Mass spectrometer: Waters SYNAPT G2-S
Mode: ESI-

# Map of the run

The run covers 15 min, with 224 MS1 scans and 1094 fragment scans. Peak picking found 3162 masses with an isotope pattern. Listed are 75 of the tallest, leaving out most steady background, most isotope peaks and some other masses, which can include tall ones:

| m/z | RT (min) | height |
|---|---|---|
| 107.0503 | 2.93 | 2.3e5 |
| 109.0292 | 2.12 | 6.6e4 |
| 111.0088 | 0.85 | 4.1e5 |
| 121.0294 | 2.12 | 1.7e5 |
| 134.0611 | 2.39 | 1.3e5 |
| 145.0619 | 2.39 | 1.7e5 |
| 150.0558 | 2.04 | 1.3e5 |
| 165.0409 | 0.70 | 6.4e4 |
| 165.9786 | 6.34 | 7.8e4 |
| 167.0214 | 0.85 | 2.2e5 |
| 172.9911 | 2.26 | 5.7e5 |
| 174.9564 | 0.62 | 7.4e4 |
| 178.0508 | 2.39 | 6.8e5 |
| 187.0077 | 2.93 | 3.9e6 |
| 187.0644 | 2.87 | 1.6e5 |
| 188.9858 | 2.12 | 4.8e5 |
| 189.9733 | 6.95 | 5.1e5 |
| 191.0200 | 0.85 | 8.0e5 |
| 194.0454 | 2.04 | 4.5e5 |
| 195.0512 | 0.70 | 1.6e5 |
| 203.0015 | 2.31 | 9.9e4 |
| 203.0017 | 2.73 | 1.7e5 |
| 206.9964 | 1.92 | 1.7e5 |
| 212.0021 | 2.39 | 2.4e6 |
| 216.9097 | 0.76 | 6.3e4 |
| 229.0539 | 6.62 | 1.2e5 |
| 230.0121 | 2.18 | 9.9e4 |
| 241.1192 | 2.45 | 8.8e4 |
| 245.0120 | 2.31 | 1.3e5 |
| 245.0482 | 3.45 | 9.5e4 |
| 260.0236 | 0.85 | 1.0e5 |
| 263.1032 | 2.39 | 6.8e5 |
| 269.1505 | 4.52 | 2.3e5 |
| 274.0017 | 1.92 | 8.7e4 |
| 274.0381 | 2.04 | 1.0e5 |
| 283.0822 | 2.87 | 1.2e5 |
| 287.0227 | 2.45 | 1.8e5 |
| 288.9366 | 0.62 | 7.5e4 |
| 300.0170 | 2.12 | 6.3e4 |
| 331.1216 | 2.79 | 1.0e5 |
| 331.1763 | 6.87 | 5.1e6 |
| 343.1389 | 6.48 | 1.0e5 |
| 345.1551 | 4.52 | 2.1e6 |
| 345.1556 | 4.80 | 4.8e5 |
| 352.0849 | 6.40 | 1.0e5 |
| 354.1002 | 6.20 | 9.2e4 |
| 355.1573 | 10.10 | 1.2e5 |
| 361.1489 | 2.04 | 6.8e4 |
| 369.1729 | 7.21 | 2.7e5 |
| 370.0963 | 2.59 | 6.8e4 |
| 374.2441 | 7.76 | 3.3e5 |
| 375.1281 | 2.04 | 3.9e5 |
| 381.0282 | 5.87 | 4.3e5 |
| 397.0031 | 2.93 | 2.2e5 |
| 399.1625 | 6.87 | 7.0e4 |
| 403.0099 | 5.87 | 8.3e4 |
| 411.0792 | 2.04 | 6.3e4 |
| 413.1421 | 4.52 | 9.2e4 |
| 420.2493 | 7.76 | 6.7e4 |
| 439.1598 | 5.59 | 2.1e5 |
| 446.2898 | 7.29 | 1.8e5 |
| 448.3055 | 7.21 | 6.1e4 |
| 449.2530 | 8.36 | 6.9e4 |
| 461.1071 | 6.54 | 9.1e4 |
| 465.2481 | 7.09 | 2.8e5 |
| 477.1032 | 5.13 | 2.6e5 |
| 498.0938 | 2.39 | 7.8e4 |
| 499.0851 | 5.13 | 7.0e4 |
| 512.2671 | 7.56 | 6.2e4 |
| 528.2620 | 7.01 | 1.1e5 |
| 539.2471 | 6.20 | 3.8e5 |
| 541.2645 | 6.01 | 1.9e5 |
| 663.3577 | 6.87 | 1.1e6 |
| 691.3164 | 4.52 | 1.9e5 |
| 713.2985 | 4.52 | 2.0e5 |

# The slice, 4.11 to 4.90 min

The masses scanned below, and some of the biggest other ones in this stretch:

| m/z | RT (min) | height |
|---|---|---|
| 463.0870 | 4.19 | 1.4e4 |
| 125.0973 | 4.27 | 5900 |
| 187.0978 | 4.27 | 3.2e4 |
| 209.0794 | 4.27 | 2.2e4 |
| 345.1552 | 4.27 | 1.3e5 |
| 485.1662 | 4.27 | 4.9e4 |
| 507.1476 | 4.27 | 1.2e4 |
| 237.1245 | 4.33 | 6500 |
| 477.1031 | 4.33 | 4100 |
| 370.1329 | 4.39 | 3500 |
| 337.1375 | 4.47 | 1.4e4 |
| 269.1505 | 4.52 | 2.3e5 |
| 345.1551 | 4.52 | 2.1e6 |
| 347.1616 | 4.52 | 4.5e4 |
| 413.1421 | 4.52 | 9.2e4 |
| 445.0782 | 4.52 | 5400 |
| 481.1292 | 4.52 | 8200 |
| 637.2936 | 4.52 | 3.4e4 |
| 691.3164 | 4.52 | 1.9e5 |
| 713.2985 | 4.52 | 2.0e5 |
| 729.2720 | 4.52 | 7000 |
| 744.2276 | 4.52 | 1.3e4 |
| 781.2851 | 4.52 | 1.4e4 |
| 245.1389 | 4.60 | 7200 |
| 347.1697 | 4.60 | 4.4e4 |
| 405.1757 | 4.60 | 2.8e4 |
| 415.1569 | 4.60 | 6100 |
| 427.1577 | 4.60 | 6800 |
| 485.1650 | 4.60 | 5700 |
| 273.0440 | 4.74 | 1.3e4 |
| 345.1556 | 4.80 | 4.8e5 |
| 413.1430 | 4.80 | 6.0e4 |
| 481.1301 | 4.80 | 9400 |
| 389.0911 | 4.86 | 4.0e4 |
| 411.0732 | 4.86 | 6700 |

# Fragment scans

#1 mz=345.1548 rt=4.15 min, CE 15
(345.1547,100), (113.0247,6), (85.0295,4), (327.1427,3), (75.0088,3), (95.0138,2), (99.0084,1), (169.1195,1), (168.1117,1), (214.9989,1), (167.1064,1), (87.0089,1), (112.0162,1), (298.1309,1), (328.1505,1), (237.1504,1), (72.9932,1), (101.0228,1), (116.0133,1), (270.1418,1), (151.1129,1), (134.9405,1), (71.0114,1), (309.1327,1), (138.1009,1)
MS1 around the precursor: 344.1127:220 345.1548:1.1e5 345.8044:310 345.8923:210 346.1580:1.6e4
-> Ion C16H25O8-, likely [M-H]- of C16H26O8; structure open. Estimated probability 0.91.
Peaks:
345.1547 C16H25O8- (precursor)
327.1427 C16H23O7- (H2O lost)
309.1327 C16H21O6- (2 H2O lost)
237.1504 C14H21O3- (C2H4O5 lost)
151.1129 C10H15O- (C6H10O7 lost)
113.0247 C5H5O3-
99.0084 C4H3O3-
95.0138 C5H3O2-
87.0089 C3H3O3-
85.0295 C4H5O2-
75.0088 C2H3O3-
72.9932 C2HO3-

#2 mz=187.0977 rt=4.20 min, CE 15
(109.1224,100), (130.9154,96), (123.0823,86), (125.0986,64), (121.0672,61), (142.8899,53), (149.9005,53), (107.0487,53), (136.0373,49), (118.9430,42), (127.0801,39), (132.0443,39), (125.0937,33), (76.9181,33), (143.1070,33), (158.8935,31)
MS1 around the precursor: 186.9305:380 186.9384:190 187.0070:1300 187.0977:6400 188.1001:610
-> Tentative composition C9H15O4-. Some main peaks are unassigned, so the spectrum may be mixed.

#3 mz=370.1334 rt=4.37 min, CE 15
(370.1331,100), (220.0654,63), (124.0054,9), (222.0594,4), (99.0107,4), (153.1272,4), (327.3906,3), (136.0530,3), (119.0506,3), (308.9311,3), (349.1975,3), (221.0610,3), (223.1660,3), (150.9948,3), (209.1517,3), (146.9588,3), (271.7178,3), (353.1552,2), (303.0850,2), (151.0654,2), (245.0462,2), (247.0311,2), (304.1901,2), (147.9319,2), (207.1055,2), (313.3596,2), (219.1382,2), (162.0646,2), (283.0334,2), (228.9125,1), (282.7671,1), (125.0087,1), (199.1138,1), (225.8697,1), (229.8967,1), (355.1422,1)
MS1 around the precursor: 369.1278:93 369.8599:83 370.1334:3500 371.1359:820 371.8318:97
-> Tentative formulas, best first: C16H22FN3O4P-, score 0.70. If right, neutral C16H23FN3O4P, [M-H]-. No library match.

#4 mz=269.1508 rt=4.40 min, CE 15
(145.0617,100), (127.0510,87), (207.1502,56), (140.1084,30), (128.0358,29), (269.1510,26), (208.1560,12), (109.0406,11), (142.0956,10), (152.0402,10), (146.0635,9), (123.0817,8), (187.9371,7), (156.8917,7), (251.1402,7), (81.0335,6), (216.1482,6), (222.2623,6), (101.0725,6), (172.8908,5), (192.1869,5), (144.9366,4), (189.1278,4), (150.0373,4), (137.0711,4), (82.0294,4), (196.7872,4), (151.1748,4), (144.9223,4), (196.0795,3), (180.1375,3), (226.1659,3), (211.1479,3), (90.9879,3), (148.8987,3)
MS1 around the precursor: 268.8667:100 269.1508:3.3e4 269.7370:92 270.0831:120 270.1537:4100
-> Composition C13H21N2O4-; not identified further. Estimated probability 1.00. Likely class: Carboxylic acids and derivatives.
Peaks:
269.1510 C13H21N2O4- (precursor)
251.1402 C13H19N2O3- (H2O lost)
207.1502 C12H19N2O- (CH2O3 lost)
145.0617 C5H9N2O3- (C8H12O lost)
140.1084 C8H14NO- (C5H7NO3 lost)
128.0358 C5H6NO3- (C8H15NO lost)
127.0510 C5H7N2O2- (C8H14O2 lost)
123.0817 C8H11O- (C5H10N2O3 lost)
109.0406 C5H5N2O- (C8H16O3 lost)
101.0725 C4H9N2O- (C9H12O3 lost)
81.0335 C5H5O- (C8H16N2O3 lost)

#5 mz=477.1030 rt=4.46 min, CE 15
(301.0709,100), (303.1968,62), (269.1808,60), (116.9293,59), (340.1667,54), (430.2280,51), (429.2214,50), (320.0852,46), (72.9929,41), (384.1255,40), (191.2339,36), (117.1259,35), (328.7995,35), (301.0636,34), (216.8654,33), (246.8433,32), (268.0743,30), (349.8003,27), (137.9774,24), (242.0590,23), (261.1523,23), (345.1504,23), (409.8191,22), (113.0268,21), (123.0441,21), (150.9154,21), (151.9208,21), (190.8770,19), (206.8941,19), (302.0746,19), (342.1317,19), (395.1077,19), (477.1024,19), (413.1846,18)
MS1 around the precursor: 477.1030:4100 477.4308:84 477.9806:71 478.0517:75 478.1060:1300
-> Tentative composition C22H21O12-. Some main peaks are unassigned, so the spectrum may be mixed.

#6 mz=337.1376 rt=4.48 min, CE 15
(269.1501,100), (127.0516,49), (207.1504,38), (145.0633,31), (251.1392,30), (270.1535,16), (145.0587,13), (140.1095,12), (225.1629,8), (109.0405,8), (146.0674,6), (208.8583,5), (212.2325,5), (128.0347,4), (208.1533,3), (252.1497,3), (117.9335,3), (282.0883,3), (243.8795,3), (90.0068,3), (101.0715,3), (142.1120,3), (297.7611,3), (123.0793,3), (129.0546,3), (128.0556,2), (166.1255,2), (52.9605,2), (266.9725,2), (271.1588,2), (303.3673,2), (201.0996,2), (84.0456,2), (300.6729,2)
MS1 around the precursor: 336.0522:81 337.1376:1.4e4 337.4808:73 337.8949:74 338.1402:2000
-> Ion C14H22N2NaO6-, likely [M-H+HCOONa]- of C13H22N2O4; structure open. Estimated probability 0.91. Likely class: Carboxylic acids and derivatives. Another ion of the same compound would help confirm this.
Peaks:
225.1629 C12H21N2O2- (C2HNaO4 lost)
207.1504 C12H19N2O- (C2H3NaO5 lost)
145.0587 C3H10N2NaO3- (C11H12O3 lost)
140.1095 C8H14NO- (C6H8NNaO5 lost)
127.0516 C5H7N2O2-
109.0405 C5H5N2O-

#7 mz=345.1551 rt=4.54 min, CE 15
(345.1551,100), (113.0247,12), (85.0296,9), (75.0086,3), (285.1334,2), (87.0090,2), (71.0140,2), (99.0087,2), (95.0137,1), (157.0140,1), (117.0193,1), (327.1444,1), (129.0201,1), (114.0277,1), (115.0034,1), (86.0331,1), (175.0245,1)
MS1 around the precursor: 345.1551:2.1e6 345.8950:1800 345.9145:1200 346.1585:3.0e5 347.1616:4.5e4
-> Composition C16H25O8-; not identified further. Estimated probability 1.00.
Peaks:
345.1551 C16H25O8- (precursor)
327.1444 C16H23O7- (H2O lost)
285.1334 C14H21O6- (C2H4O2 lost)
175.0245 C6H7O6- (C10H18O2 lost)
157.0140 C6H5O5- (C10H20O3 lost)
129.0201 C5H5O4-
117.0193 C4H5O4-
115.0034 C4H3O4-
113.0247 C5H5O3-
99.0087 C4H3O3-
95.0137 C5H3O2-
87.0090 C3H3O3-
85.0296 C4H5O2-
75.0086 C2H3O3-
71.0140 C3H3O2-

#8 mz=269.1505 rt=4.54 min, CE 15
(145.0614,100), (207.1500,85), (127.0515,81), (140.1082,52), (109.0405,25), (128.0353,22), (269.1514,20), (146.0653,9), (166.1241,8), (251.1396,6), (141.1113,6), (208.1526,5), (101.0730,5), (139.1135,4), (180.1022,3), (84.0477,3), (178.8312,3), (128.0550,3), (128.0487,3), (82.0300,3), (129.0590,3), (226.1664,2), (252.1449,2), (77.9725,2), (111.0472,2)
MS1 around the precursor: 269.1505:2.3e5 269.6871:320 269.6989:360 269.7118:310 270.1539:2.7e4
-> Appears at about the same time as scan 6, and together they fit one molecule, C13H22N2O4, as [M-H+HCOONa]- there and [M-H]- here. The ion is then C13H21N2O4-.
Peaks:
269.1514 C13H21N2O4- (precursor)
251.1396 C13H19N2O3- (H2O lost)
207.1500 C12H19N2O- (CH2O3 lost)
166.1241 C10H16NO- (C3H5NO3 lost)
145.0614 C5H9N2O3- (C8H12O lost)
140.1082 C8H14NO- (C5H7NO3 lost)
128.0353 C5H6NO3- (C8H15NO lost)
127.0515 C5H7N2O2- (C8H14O2 lost)
109.0405 C5H5N2O- (C8H16O3 lost)
101.0730 C4H9N2O- (C9H12O3 lost)

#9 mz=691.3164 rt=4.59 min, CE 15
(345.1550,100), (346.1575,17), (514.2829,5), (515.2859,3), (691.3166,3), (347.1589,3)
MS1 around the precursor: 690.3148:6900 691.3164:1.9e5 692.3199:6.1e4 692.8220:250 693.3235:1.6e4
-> Appears at about the same time as scan 7, and together they fit one molecule, C16H26O8, as [M-H]- there and [2M-H]- here. Going by this scan only: The ion at 345.1550 would be the monomer if this is a proton-bound dimer. Tentative formulas, best first: C32H51O16-, score 0.53. If right, neutral C32H52O16, [M-H]-. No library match.

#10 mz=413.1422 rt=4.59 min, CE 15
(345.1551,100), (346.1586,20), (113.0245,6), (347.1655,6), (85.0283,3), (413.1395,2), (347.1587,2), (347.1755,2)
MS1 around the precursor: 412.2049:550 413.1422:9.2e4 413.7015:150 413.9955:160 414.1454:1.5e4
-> Appears at about the same time as scan 7, and together they fit one molecule, C16H26O8, as [M-H]- there and [M-H+HCOONa]- here. The ion is then C17H26NaO10-.
Peaks:
413.1395 C17H26NaO10- (precursor)
113.0245 C5H5O3-

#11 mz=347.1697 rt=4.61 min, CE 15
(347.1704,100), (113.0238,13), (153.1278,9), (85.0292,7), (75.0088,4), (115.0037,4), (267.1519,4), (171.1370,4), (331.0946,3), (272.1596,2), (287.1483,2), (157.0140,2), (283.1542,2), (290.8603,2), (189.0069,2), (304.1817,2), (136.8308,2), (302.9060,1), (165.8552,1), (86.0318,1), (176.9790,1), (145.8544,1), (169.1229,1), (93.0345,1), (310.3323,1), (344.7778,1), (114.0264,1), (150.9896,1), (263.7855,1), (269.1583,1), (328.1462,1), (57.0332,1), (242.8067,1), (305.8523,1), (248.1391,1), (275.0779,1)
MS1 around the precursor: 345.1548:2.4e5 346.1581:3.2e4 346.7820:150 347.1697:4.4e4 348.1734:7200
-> Tentative composition C16H27O8-. Estimated probability 0.54.
Peaks:
347.1704 C16H27O8- (precursor)
287.1483 C14H23O6- (C2H4O2 lost)
283.1542 C15H23O5- (CH2O2 + H2O lost)
275.0779 C11H15O8- (C5H12 lost)
169.1229 C10H17O2- (C6H10O6 lost)
157.0140 C6H5O5- (C10H22O3 lost)
153.1278 C10H17O- (C6H10O7 lost)
115.0037 C4H3O4-
113.0238 C5H5O3-
93.0345 C6H5O-
85.0292 C4H5O2-
75.0088 C2H3O3-
57.0332 C3H5O-

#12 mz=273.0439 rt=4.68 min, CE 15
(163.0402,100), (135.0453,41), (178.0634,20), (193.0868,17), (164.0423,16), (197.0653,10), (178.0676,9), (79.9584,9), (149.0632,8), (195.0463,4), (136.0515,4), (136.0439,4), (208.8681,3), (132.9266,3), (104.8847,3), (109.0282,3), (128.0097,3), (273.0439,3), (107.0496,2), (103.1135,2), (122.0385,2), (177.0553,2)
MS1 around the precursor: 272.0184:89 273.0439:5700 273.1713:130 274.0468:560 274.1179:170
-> Ion C11H13O6S-, likely [M-H]- of C11H14O6S; structure open. Estimated probability 0.97. Likely class: Organic sulfuric acids and derivatives.
Peaks:
273.0439 C11H13O6S- (precursor)
193.0868 C11H13O3- (SO3 lost)
163.0402 C9H7O3- (C2H6O3S lost)
135.0453 C8H7O2- (C3H6O4S lost)

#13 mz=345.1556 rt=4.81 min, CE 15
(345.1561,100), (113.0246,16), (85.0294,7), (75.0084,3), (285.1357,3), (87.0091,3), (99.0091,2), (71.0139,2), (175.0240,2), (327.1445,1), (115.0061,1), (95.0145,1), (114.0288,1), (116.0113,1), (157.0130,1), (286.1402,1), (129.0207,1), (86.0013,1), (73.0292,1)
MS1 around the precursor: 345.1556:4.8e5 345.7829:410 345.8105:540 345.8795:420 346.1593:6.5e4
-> Composition C16H25O8-; not identified further. Estimated probability 1.00.
Peaks:
345.1561 C16H25O8- (precursor)
327.1445 C16H23O7- (H2O lost)
285.1357 C14H21O6- (C2H4O2 lost)
175.0240 C6H7O6- (C10H18O2 lost)
157.0130 C6H5O5- (C10H20O3 lost)
113.0246 C5H5O3-
99.0091 C4H3O3-
95.0145 C5H3O2-
87.0091 C3H3O3-
85.0294 C4H5O2-
75.0084 C2H3O3-
71.0139 C3H3O2-

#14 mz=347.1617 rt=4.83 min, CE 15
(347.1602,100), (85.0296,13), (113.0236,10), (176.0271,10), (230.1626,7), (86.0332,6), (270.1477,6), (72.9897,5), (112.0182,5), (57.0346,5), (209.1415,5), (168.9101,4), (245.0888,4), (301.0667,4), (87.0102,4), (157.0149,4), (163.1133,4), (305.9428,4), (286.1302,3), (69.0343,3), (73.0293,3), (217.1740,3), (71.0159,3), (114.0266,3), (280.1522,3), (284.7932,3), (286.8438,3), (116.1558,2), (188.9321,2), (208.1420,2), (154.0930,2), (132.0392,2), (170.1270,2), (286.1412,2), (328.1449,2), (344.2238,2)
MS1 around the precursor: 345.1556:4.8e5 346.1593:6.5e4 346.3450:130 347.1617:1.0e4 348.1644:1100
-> Tentative composition C16H25O8-. What was isolated is the M+2 isotope of that ion.

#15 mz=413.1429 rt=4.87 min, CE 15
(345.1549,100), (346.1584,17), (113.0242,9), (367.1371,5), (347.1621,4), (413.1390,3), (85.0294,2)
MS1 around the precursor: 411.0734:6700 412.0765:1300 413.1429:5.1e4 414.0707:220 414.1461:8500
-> Composition C17H26NaO10-; not identified further. Another ion of the same compound would help confirm this. Estimated probability 0.97.
Peaks:
413.1390 C17H26NaO10- (precursor)
367.1371 C16H24NaO8- (CH2O2 lost)
113.0242 C5H5O3-

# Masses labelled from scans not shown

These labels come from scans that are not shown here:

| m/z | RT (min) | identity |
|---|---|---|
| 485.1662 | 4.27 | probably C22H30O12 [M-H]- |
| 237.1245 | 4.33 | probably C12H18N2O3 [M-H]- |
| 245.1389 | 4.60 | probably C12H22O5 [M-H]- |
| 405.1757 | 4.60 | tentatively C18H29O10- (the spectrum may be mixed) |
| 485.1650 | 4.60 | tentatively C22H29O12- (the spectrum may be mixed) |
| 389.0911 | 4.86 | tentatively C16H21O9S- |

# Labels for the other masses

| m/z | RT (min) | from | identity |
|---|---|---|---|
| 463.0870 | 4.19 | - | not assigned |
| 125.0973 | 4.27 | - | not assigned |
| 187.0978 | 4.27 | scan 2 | tentatively C9H15O4- (the spectrum may be mixed) |
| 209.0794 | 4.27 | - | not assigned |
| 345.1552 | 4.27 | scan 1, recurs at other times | probably C16H26O8 [M-H]- (perhaps background, or a peak's tail) |
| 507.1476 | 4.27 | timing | probably [M+Na-2H]- of the molecule that gives 485.1662 (C22H30O12) |
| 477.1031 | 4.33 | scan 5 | tentatively C22H21O12- (the spectrum may be mixed) |
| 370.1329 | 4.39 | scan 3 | not assigned |
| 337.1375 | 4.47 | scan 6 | probably C13H22N2O4 [M-H+HCOONa]- |
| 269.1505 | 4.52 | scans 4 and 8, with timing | probably [M-H]- of the molecule that gives 337.1375 (C13H22N2O4) |
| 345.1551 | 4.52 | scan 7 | C16H25O8-, which with 413.1421, 691.3164 and 713.2985 fits [M-H]- of C16H26O8 |
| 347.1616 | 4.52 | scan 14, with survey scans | probably an isotope peak of 345.1551 |
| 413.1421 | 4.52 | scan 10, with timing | probably [M-H+HCOONa]- of the molecule that gives 345.1551 (C16H26O8) |
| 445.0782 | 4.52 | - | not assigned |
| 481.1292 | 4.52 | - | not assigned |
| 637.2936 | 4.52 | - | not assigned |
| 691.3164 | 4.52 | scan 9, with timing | probably [2M-H]- of the molecule that gives 345.1551 (C16H26O8) |
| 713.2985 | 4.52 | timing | probably [2M+Na-2H]- of the molecule that gives 345.1551 (C16H26O8) |
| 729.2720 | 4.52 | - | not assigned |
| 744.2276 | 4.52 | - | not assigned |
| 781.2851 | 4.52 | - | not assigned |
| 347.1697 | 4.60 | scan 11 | tentatively C16H27O8- |
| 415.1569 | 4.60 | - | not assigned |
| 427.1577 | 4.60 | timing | probably [M-H+CH3COONa]- of the molecule that gives 405.1757 (tentatively C16H26O8) |
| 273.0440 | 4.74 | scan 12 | probably C11H14O6S [M-H]- |
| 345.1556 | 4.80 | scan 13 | C16H25O8- |
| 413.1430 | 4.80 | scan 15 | probably C17H26NaO10- |
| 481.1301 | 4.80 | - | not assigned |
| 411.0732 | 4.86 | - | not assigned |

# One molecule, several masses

- At 4.27 min, 2 masses probably come from one molecule, C22H30O12: 485.1662 [M-H]- and 507.1476 [M+Na-2H]-.
- At 4.47 min, 2 masses probably come from one molecule, C13H22N2O4: 337.1375 [M-H+HCOONa]- and 269.1505 [M-H]-.
- At 4.52 min, 4 masses probably come from one molecule, C16H26O8: 345.1551 [M-H]-, 413.1421 [M-H+HCOONa]-, 691.3164 [2M-H]- and 713.2985 [2M+Na-2H]-.
- At 4.60 min, 2 masses probably come from one molecule, C16H26O8: 405.1757 [M+CH3COO]- and 427.1577 [M-H+CH3COONa]-.